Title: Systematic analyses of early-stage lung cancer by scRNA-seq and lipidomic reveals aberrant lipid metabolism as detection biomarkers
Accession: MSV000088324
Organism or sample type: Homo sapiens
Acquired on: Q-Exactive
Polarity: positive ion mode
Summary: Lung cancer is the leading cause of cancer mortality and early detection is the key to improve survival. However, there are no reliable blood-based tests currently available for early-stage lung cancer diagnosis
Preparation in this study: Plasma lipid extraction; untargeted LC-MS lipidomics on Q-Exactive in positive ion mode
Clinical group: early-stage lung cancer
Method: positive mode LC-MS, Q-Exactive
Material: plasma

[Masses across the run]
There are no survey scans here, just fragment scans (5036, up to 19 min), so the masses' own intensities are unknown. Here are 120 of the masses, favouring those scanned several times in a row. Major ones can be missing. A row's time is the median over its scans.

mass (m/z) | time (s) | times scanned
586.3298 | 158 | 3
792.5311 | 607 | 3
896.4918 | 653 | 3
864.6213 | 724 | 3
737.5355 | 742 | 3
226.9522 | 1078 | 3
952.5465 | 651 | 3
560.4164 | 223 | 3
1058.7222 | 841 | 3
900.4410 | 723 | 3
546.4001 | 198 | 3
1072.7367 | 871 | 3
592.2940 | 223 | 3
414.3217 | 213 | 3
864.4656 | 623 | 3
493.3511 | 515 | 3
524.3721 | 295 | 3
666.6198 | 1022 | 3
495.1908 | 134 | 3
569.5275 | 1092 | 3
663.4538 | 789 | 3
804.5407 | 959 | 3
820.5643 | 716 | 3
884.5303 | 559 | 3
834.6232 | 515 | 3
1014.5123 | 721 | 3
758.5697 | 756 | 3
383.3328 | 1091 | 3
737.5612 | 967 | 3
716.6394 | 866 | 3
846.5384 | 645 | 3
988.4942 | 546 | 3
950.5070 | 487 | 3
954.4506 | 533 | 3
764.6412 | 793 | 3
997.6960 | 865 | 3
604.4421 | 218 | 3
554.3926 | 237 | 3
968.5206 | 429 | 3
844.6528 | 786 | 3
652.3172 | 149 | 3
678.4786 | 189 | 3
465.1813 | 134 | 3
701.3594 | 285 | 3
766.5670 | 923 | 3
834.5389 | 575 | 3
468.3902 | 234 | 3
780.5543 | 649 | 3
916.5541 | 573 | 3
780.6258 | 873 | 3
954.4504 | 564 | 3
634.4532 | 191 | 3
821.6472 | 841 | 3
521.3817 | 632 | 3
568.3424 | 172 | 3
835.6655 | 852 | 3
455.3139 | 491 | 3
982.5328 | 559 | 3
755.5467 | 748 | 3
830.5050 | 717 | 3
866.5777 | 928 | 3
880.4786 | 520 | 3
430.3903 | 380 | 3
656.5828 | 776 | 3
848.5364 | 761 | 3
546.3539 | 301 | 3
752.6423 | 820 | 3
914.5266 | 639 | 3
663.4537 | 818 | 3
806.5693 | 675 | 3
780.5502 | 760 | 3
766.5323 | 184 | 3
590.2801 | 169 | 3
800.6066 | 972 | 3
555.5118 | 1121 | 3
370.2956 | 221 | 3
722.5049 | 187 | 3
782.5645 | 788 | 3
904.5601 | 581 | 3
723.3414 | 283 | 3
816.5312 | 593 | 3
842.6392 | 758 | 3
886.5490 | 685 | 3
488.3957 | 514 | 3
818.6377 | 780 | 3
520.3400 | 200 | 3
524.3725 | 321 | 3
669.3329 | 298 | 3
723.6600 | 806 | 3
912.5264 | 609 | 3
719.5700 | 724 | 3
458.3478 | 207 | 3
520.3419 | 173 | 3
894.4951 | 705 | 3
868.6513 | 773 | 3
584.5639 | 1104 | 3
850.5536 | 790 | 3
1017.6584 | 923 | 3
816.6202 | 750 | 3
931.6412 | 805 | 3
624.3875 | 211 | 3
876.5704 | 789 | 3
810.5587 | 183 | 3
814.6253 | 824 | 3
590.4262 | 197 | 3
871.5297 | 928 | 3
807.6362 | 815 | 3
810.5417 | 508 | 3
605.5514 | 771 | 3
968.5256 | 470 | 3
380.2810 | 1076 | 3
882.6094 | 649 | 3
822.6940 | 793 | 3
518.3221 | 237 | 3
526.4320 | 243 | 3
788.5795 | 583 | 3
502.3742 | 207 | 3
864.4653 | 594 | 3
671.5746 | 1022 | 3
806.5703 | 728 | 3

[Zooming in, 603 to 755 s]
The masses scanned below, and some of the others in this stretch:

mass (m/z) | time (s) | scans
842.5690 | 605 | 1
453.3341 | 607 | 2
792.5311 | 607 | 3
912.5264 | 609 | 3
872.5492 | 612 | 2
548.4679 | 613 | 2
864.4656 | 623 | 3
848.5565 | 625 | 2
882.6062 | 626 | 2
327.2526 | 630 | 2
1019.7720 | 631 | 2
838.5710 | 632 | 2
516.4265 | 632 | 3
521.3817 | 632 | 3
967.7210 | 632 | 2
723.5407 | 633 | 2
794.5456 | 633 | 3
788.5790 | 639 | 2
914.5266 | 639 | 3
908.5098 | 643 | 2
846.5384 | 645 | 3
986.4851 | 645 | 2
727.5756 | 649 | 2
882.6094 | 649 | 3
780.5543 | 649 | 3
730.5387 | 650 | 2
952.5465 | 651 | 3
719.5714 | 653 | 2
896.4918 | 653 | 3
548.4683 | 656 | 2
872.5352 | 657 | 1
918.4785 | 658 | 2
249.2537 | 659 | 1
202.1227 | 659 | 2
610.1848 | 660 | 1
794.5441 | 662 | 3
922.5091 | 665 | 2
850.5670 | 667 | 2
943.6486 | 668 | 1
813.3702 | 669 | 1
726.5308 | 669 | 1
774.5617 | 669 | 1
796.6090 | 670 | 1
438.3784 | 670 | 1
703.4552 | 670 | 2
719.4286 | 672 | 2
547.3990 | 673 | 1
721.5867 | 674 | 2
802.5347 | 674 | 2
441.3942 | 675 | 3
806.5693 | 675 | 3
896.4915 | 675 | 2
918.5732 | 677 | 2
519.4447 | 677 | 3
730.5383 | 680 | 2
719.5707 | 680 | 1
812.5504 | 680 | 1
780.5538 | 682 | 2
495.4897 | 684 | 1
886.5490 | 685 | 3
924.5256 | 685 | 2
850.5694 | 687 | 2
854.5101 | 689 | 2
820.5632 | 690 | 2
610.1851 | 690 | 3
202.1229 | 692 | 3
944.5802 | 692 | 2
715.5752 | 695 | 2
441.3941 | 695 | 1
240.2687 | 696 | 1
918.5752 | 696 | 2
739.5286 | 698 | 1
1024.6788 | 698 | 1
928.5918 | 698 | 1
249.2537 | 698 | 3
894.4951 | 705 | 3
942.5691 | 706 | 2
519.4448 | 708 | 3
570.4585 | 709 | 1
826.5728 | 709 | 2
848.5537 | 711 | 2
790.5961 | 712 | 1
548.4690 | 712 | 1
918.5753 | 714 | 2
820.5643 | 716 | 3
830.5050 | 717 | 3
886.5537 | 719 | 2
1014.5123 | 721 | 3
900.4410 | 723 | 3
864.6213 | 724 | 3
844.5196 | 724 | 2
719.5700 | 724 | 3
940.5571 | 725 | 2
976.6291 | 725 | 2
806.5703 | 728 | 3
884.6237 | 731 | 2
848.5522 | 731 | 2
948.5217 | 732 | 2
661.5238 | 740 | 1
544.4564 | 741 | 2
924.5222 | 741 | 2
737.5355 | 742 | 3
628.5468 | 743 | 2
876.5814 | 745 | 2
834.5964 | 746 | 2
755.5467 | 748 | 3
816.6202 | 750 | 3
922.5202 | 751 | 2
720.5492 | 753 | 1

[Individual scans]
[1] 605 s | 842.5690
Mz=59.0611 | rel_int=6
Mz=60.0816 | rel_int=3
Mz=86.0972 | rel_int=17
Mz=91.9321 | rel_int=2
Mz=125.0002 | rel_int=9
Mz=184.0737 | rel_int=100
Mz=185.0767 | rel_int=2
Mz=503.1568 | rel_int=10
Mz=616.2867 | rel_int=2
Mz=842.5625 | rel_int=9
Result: The ion is best explained as C49H81NO8P+.
Peak formulas, by exact mass: 184.0737 C5H15NO4P+; 125.0002 C2H6O4P+; 86.0972 C5H12N+

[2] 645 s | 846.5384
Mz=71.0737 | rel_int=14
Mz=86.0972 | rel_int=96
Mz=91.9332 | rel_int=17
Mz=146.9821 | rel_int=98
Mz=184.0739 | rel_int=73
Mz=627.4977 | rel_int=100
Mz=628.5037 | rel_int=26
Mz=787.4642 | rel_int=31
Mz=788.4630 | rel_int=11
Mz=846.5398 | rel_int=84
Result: Precursor loses C3H9N to 787.4642. By mass alone: 86.0972 C5H12N+. Formula: undetermined. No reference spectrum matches.

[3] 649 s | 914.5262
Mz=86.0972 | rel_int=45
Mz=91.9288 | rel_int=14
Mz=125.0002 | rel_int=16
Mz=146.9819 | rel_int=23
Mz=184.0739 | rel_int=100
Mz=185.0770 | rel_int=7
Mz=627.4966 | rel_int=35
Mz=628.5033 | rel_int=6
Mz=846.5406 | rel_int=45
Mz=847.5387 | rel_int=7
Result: By mass alone: 86.0972 C5H12N+. Formula: undetermined. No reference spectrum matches.

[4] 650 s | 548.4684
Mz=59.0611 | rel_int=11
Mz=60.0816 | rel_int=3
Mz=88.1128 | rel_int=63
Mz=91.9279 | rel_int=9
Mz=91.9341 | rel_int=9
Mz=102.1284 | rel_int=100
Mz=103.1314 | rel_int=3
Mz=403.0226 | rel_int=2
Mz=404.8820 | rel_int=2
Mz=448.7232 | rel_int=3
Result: By mass alone: 102.1284 C6H16N+, 88.1128 C5H14N+. Formula candidates: C34H62NO4+ 0.63. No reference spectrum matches.

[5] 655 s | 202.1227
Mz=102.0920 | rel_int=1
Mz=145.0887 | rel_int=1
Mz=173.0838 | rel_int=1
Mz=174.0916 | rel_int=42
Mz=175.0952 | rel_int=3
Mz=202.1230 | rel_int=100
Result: [M+H]+ of C13H15NO; best candidate, uncertain: 6-ethoxy-2,4-dimethylquinoline, CCOc1ccc2nc(C)cc(C)c2c1. Confidence 0.67. Class: Quinolines and derivatives.
Peak formulas, by exact mass: 202.1230 precursor; 174.0916 C11H12NO+ (C2H4 lost)
Ranked candidates for C13H15NO [M+H]+: 6-ethoxy-2,4-dimethylquinoline, CCOc1ccc2nc(C)cc(C)c2c1 (0.67); not listed (0.33)

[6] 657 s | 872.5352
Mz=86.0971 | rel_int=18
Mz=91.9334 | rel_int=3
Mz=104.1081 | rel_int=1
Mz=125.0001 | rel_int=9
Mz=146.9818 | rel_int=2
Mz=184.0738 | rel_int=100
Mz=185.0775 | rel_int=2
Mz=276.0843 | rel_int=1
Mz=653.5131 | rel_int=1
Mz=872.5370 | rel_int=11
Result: Ion formula probably C47H80NNaO10P+. This ion alone may not settle the call. Confidence 0.54.
Peak formulas, by exact mass: 872.5370 precursor; 86.0971 C5H12N+

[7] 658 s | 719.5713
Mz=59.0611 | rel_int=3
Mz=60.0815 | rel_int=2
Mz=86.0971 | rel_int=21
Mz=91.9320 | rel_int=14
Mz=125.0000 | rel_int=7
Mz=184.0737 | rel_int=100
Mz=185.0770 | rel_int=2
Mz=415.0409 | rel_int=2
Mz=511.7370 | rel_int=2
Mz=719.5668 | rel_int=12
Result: Ion C39H80N2O7P+, likely [M+H]+ of C39H79N2O7P; structure open. Confidence 0.85.
Peak formulas, by exact mass: 719.5668 precursor; 184.0737 C5H15NO4P+; 86.0971 C5H12N+

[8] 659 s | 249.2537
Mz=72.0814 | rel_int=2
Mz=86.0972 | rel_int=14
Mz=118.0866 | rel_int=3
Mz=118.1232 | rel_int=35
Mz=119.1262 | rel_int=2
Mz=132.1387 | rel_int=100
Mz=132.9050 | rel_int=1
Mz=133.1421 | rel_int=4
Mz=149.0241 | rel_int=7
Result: By mass alone: 132.1387 C7H18NO+, 118.1232 C6H16NO+. Formula: undetermined. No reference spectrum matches.

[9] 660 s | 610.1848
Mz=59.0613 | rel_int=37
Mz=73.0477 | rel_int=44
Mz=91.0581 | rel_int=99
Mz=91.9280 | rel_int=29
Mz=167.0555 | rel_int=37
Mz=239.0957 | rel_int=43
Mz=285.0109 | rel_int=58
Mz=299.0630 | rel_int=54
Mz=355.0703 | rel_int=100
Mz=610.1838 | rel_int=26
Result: Reads as siloxane background ion. Confidence 0.95.

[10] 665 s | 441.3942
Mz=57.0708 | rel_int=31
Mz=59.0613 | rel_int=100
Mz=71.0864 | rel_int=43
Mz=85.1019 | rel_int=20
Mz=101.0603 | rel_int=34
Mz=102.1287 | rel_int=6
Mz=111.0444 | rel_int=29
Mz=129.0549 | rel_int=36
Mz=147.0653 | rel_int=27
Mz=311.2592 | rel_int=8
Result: Ion C27H53O4+, likely [M+H]+ of C27H52O4; structure open. Confidence 0.90.
Peak formulas, by exact mass: 311.2592 C19H35O3+ (C8H18O lost); 147.0653 C6H11O4+; 129.0549 C6H9O3+; 111.0444 C6H7O2+; 101.0603 C5H9O2+; 85.1019 C6H13+; 71.0864 C5H11+; 57.0708 C4H9+
Ranked candidates for C27H52O4 [M+H]+: CCCCCCCCCCCCCOC(=O)CCCCC(=O)OCCCCCCCC (in silico) (0.14); not listed (0.86)

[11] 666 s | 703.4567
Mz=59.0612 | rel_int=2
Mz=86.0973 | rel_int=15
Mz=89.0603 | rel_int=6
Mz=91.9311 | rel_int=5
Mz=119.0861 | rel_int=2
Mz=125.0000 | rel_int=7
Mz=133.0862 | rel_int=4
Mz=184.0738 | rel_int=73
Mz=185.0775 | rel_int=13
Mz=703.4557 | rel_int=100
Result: By mass alone: 89.0603 C4H9O2+, 86.0973 C5H12N+. Formula: undetermined. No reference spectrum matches.

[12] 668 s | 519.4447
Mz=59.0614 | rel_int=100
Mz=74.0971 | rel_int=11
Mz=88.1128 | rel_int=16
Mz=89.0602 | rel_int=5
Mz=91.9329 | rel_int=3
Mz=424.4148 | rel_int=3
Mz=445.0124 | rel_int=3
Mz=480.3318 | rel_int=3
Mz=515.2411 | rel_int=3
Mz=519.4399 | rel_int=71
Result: By mass alone: 88.1128 C5H14N+, 74.0971 C4H12N+, 59.0614 C2H7N2+. Formula: undetermined. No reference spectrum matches.

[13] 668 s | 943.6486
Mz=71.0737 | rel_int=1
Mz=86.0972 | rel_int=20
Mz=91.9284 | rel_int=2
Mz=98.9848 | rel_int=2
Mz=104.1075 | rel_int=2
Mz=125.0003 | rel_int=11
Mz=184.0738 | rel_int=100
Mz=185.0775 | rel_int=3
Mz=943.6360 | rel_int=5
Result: Ion formula probably C50H92N2O12P+. Confidence 0.60.
Peak formulas, by exact mass: 943.6360 precursor; 184.0738 C5H15NO4P+; 125.0003 C2H6O4P+; 86.0972 C5H12N+

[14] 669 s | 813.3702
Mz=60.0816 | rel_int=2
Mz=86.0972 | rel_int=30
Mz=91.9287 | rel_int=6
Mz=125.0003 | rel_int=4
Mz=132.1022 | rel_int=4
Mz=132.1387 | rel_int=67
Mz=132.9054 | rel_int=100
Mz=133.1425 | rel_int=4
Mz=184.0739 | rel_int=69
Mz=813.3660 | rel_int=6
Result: By mass alone: 132.1387 C7H18NO+, 86.0972 C5H12N+. Formula: undetermined. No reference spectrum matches.

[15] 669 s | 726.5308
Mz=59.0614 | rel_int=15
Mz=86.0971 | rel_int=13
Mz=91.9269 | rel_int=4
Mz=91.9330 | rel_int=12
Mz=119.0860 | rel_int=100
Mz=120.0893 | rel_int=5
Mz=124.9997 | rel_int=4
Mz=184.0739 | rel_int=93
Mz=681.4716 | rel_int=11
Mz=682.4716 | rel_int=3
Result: By mass alone: 119.0860 C9H11+, 86.0971 C5H12N+, 59.0614 C2H7N2+. Formula: undetermined. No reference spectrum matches.

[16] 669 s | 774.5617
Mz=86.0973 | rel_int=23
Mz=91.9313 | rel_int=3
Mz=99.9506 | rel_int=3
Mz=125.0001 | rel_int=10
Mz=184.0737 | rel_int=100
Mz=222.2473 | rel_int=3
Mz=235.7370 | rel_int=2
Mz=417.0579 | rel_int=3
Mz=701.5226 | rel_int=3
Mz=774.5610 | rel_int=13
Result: Ion C42H81NO9P+, likely [M+H]+ of C42H80NO9P; structure open. Confidence 0.85. Class: Glycerophospholipids.
Peak formulas, by exact mass: 774.5610 precursor; 184.0737 C5H15NO4P+; 125.0001 C2H6O4P+; 86.0973 C5H12N+

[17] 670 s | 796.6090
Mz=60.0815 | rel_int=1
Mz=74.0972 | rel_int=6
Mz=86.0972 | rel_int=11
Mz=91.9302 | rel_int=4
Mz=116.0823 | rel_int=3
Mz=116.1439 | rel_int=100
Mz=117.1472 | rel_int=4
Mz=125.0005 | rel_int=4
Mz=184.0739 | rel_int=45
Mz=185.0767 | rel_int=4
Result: By mass alone: 116.1439 C7H18N+, 86.0972 C5H12N+, 74.0972 C4H12N+. Formula: undetermined. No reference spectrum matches.

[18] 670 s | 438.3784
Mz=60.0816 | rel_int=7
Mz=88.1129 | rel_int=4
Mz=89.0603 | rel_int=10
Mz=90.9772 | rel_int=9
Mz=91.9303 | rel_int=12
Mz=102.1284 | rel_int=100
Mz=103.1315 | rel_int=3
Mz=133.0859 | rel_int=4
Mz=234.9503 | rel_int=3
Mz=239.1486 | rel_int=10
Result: Ion formula probably C23H52NO6+. Confidence 0.76.
Peak formulas, by exact mass: 239.1486 C10H23O6+ (C13H29N lost)

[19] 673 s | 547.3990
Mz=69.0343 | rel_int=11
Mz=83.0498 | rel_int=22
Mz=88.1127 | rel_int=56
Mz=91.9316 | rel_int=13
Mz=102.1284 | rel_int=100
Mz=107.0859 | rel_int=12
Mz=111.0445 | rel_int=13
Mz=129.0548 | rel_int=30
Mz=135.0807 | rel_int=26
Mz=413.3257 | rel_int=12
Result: By mass alone: 107.0859 C8H11+, 102.1284 C6H16N+, 88.1127 C5H14N+, 69.0343 C4H5O+. Formula: undetermined. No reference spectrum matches.

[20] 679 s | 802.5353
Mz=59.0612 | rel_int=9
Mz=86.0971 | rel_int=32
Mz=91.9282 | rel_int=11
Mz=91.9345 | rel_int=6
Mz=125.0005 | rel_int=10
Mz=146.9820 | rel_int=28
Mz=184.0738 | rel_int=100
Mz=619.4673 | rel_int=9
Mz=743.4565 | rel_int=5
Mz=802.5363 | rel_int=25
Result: Ion formula probably C44H78NNaO8P+. Confidence 0.87. Class: Glycerophospholipids.
Peak formulas, by exact mass: 802.5363 precursor; 146.9820 C2H5NaO4P+; 86.0971 C5H12N+

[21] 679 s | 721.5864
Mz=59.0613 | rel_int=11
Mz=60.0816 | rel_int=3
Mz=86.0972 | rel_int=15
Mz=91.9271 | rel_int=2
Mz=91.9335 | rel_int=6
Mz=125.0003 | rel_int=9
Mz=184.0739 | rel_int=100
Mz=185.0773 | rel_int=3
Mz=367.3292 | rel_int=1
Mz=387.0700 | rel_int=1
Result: Tentatively the lipid SM 34:0;O3 (C39H81N2O7P, [M+H]+). This scan alone may not settle the call. Confidence 0.69.
Peak formulas, by exact mass: 184.0739 C5H15NO4P+; 125.0003 C2H6O4P+; 86.0972 C5H12N+; 59.0613 C2H7N2+

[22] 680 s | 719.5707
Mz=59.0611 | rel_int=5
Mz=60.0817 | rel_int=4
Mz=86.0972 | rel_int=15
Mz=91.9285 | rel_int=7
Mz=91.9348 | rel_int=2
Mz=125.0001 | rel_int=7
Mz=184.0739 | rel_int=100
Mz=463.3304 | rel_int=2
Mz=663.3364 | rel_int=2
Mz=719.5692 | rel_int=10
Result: Ion C39H80N2O7P+, likely [M+H]+ of C39H79N2O7P; structure open. Confidence 0.85.
Peak formulas, by exact mass: 719.5692 precursor; 184.0739 C5H15NO4P+; 125.0001 C2H6O4P+; 86.0972 C5H12N+; 60.0817 C3H10N+; 59.0611 C2H7N2+

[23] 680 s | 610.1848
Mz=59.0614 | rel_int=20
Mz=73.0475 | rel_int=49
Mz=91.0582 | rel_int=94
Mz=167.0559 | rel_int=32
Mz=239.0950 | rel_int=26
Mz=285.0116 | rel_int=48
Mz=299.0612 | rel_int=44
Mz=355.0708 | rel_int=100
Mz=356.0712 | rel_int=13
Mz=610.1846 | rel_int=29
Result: Reads as siloxane background ion. Confidence 0.95.

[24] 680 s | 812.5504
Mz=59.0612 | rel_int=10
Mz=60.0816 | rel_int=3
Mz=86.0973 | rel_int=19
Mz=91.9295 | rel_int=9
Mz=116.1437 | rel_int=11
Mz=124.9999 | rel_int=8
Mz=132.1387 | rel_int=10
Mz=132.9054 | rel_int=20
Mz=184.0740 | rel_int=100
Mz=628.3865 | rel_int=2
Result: By mass alone: 132.1387 C7H18NO+, 116.1437 C7H18N+, 86.0973 C5H12N+, 59.0612 C2H7N2+. Formula: undetermined. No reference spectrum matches.

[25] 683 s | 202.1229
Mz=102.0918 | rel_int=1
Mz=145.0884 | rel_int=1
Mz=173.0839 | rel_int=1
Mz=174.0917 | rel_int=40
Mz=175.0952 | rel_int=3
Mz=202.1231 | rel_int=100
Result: [M+H]+ of C13H15NO; best candidate, uncertain: 6-ethoxy-2,4-dimethylquinoline, CCOc1ccc2nc(C)cc(C)c2c1. Confidence 0.67. Class: Quinolines and derivatives.
Peak formulas, by exact mass: 202.1231 precursor; 174.0917 C11H12NO+ (C2H4 lost)
Ranked candidates for C13H15NO [M+H]+: 6-ethoxy-2,4-dimethylquinoline, CCOc1ccc2nc(C)cc(C)c2c1 (0.67); not listed (0.33)

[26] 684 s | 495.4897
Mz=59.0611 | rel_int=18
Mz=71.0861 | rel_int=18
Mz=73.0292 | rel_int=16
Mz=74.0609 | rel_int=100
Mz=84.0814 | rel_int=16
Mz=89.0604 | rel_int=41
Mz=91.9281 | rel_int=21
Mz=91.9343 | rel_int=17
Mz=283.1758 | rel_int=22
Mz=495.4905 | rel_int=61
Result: By mass alone: 89.0604 C4H9O2+, 84.0814 C5H10N+, 74.0609 C3H8NO+, 73.0292 C3H5O2+, 71.0861 C5H11+, 59.0611 C2H7N2+. Possible markers: 89.0604 (polyethylene glycol unit), 84.0814 (lysine or pipecolate immonium). Formula: undetermined. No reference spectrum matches.

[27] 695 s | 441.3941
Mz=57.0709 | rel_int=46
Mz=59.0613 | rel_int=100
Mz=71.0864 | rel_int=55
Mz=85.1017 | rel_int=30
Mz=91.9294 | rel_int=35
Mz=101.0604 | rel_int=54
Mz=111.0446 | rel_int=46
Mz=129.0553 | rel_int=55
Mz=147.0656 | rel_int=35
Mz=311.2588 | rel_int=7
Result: Ion C27H53O4+, likely [M+H]+ of C27H52O4; structure open. Confidence 0.89. Class: Fatty Acyls.
Peak formulas, by exact mass: 311.2588 C19H35O3+ (C8H18O lost); 147.0656 C6H11O4+; 129.0553 C6H9O3+; 111.0446 C6H7O2+; 101.0604 C5H9O2+; 85.1017 C6H13+; 71.0864 C5H11+; 57.0709 C4H9+
Ranked candidates for C27H52O4 [M+H]+: CCCCCCCCCCCCCOC(=O)CCCCC(=O)OCCCCCCCC (in silico) (0.14); not listed (0.86)

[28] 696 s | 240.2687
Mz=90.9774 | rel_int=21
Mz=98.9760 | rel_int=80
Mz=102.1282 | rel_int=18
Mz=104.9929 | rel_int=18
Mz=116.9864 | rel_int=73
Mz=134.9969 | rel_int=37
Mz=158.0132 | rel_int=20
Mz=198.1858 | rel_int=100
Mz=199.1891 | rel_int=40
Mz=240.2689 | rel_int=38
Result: Ion formula probably C16H34N+. The call may need more than this one scan. Some main peaks are unassigned, so the spectrum may be mixed.

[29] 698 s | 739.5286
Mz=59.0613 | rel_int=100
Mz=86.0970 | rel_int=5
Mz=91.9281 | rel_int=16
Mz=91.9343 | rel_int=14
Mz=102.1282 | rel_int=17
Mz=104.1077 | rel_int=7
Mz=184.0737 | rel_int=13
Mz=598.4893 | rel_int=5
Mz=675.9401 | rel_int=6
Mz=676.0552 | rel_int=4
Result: Ion formula probably C42H76O8P+. This ion alone may not settle the call. Some main peaks are unassigned, so the spectrum may be mixed.

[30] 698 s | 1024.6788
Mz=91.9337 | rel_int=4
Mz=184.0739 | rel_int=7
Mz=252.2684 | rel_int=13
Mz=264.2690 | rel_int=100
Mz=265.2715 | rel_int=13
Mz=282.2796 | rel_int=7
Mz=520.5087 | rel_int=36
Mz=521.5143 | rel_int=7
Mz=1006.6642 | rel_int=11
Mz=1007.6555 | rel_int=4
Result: Ion C52H98NO18+, likely [M+H]+ of C52H97NO18; structure open. Confidence 0.99. Class: Sphingolipids.
Peak formulas, by exact mass: 282.2796 C18H36NO+; 264.2690 C18H34N+; 252.2684 C17H34N+

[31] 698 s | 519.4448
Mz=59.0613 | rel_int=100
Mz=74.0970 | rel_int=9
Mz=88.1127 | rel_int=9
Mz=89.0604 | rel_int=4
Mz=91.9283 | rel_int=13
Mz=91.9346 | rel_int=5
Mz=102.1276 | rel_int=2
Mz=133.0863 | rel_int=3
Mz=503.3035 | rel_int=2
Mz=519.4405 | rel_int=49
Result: By mass alone: 88.1127 C5H14N+, 74.0970 C4H12N+, 59.0613 C2H7N2+. Formula: undetermined. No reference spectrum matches.

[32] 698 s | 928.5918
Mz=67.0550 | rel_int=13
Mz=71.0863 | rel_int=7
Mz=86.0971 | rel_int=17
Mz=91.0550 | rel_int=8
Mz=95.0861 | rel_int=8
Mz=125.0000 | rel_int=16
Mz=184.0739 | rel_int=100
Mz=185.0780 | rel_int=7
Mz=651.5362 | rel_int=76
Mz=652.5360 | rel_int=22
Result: Ion formula probably C49H87NO13P+. This scan alone may not settle the call. Confidence 0.82.
Peak formulas, by exact mass: 184.0739 C5H15NO4P+; 125.0000 C2H6O4P+; 95.0861 C7H11+; 91.0550 C7H7+; 71.0863 C5H11+; 67.0550 C5H7+

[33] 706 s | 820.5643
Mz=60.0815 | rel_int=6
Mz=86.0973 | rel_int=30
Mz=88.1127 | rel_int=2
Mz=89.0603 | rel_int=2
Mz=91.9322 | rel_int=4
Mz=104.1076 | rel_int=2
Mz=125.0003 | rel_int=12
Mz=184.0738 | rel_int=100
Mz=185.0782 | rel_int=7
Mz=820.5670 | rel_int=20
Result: Ion formula probably C43H83NO11P+. Confidence 0.63. Class: Glycerophospholipids.
Peak formulas, by exact mass: 820.5670 precursor; 184.0738 C5H15NO4P+; 125.0003 C2H6O4P+; 86.0973 C5H12N+; 60.0815 C3H10N+

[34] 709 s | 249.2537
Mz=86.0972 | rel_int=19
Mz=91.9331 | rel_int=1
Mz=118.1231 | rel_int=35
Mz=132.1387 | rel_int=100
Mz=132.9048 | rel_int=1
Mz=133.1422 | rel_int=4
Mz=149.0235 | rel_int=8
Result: By mass alone: 132.1387 C7H18NO+, 118.1231 C6H16NO+. Formula: undetermined. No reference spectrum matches.

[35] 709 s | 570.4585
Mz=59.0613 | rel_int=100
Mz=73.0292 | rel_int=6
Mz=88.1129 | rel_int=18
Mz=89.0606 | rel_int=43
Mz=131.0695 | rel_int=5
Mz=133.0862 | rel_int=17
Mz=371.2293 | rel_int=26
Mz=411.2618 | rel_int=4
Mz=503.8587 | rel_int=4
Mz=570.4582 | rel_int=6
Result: By mass alone: 89.0606 C4H9O2+, 88.1129 C5H14N+, 73.0292 C3H5O2+, 59.0613 C2H7N2+. Possible markers: 89.0606 (polyethylene glycol unit). Formula: undetermined. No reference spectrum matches.

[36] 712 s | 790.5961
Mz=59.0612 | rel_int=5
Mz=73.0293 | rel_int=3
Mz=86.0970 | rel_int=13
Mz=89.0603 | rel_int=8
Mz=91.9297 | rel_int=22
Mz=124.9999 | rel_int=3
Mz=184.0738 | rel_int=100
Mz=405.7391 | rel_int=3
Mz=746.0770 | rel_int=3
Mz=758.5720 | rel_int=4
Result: By mass alone: 89.0603 C4H9O2+, 86.0970 C5H12N+. Formula: undetermined. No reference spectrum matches.

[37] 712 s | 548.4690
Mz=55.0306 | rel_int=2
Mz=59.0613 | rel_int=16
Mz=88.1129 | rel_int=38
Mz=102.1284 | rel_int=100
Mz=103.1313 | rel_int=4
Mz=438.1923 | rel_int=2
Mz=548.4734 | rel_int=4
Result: By mass alone: 102.1284 C6H16N+, 88.1129 C5H14N+, 59.0613 C2H7N2+. Formula: undetermined. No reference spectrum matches.

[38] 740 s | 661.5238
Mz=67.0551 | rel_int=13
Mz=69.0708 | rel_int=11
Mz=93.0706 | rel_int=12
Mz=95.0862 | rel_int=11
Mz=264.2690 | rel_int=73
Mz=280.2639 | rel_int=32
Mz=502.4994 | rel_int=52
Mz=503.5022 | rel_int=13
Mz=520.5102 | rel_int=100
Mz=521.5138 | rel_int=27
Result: C36H74N2O6P+ fits the precursor's mass; [M+H]+ of C36H73N2O6P. Structure not assigned.
Peak formulas, by exact mass: 520.5102 C34H66NO2+ (C2H8NO4P lost); 502.4994 C34H64NO+; 280.2639 C18H34NO+; 264.2690 C18H34N+; 95.0862 C7H11+; 93.0706 C7H9+; 69.0708 C5H9+; 67.0551 C5H7+

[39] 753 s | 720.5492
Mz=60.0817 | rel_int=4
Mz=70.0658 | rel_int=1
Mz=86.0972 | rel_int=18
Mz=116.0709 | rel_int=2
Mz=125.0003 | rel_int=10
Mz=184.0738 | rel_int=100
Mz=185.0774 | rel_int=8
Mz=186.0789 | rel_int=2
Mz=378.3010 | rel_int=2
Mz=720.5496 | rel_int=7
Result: Ion formula C39H79NO8P+; adduct and structure open. Confidence 1.00. Class: Glycerophospholipids.
Peak formulas, by exact mass: 720.5496 precursor; 184.0738 C5H15NO4P+; 125.0003 C2H6O4P+; 86.0972 C5H12N+; 60.0817 C3H10N+

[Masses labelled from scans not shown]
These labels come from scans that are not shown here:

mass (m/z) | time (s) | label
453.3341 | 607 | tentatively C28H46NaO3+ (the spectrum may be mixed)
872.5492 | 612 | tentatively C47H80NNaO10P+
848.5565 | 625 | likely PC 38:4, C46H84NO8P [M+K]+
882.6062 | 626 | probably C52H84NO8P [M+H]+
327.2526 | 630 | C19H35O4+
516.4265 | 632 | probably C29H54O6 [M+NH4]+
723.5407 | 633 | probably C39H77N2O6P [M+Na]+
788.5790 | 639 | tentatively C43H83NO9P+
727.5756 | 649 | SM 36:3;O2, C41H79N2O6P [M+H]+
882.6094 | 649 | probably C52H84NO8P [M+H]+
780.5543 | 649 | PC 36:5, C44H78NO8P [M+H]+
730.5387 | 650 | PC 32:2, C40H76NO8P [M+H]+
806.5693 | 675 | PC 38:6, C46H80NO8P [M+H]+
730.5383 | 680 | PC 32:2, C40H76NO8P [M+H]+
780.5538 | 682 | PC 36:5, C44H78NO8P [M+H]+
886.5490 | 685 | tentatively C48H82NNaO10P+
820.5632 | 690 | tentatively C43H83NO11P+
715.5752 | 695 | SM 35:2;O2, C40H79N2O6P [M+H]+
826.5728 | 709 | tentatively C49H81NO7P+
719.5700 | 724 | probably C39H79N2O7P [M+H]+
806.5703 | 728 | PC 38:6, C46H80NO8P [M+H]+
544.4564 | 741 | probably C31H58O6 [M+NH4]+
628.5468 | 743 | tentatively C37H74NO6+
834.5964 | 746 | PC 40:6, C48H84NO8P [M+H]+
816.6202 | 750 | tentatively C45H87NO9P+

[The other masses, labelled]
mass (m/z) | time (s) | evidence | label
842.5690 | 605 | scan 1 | C49H81NO8P+
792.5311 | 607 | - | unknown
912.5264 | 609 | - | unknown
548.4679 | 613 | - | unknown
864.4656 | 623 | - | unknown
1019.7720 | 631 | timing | probably [2M+Na]+ of the molecule that gives 516.4265 (C29H54O6)
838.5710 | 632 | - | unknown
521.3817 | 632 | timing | probably [M+Na]+ of the molecule that gives 516.4265 (C29H54O6)
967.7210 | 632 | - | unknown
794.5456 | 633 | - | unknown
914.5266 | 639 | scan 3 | unknown
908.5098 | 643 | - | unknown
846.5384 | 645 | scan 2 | unknown
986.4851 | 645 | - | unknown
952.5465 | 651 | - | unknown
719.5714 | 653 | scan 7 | probably C39H79N2O7P [M+H]+
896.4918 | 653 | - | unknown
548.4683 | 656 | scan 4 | unknown
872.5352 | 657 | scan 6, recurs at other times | tentatively C47H80NNaO10P+ (perhaps background, or a peak's tail)
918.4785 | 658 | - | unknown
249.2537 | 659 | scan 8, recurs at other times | unknown (perhaps background, or a peak's tail)
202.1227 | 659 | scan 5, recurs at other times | tentatively 6-ethoxy-2,4-dimethylquinoline, C13H15NO [M+H]+ (perhaps background, or a peak's tail)
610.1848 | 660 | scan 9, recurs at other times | probably a siloxane background ion (perhaps background, or a peak's tail)
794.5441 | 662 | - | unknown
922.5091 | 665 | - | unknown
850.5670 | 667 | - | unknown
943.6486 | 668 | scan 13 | tentatively C50H92N2O12P+
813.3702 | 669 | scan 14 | unknown
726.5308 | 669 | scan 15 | unknown
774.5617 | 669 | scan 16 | probably C42H80NO9P [M+H]+
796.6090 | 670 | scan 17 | unknown
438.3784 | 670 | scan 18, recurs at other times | tentatively C23H52NO6+ (perhaps background, or a peak's tail)
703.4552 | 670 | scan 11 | unknown
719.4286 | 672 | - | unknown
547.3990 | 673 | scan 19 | unknown
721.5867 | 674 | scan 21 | tentatively SM 34:0;O3, C39H81N2O7P [M+H]+
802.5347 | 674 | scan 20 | tentatively C44H78NNaO8P+
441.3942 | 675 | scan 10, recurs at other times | probably C27H52O4 [M+H]+ (perhaps background, or a peak's tail)
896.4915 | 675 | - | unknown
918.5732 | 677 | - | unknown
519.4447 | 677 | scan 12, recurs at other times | unknown (perhaps background, or a peak's tail)
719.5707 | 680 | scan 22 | probably C39H79N2O7P [M+H]+
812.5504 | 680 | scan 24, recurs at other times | unknown (perhaps background, or a peak's tail)
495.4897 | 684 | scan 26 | unknown
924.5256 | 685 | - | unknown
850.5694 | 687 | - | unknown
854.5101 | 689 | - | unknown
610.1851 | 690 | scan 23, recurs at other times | probably a siloxane background ion (perhaps background, or a peak's tail)
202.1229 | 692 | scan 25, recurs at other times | tentatively 6-ethoxy-2,4-dimethylquinoline, C13H15NO [M+H]+ (perhaps background, or a peak's tail)
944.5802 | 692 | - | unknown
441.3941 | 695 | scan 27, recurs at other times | probably C27H52O4 [M+H]+ (perhaps background, or a peak's tail)
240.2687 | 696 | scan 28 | tentatively C16H34N+ (the spectrum may be mixed)
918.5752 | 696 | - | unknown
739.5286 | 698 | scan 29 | tentatively C42H76O8P+ (the spectrum may be mixed)
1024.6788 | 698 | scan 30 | probably C52H97NO18 [M+H]+
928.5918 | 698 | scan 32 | tentatively C49H87NO13P+
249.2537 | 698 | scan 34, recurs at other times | unknown (perhaps background, or a peak's tail)
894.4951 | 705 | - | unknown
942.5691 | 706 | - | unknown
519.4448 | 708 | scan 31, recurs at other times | unknown (perhaps background, or a peak's tail)
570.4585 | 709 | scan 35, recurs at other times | unknown (perhaps background, or a peak's tail)
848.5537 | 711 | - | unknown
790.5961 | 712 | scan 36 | unknown
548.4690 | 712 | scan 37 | unknown
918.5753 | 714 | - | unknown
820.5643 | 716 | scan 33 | tentatively C43H83NO11P+
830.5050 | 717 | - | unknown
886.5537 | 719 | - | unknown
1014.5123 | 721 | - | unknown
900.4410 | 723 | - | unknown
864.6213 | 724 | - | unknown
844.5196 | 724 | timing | probably [M+K]+ of the molecule that gives 806.5703 (PC 38:6)
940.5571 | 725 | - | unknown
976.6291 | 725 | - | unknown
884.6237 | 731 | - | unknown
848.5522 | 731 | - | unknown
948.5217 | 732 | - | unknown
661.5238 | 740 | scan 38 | probably C36H73N2O6P [M+H]+
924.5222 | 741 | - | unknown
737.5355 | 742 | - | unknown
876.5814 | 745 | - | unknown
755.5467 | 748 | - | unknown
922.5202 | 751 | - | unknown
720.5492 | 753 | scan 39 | C39H79NO8P+

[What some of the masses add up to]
- At 632 s, 3 masses probably come from one molecule, C29H54O6: 516.4265 [M+NH4]+, 521.3817 [M+Na]+ and 1019.7720 [2M+Na]+.
- At 728 s, 2 masses probably come from one molecule, PC 38:6 (C46H80NO8P): 806.5703 [M+H]+ and 844.5196 [M+K]+.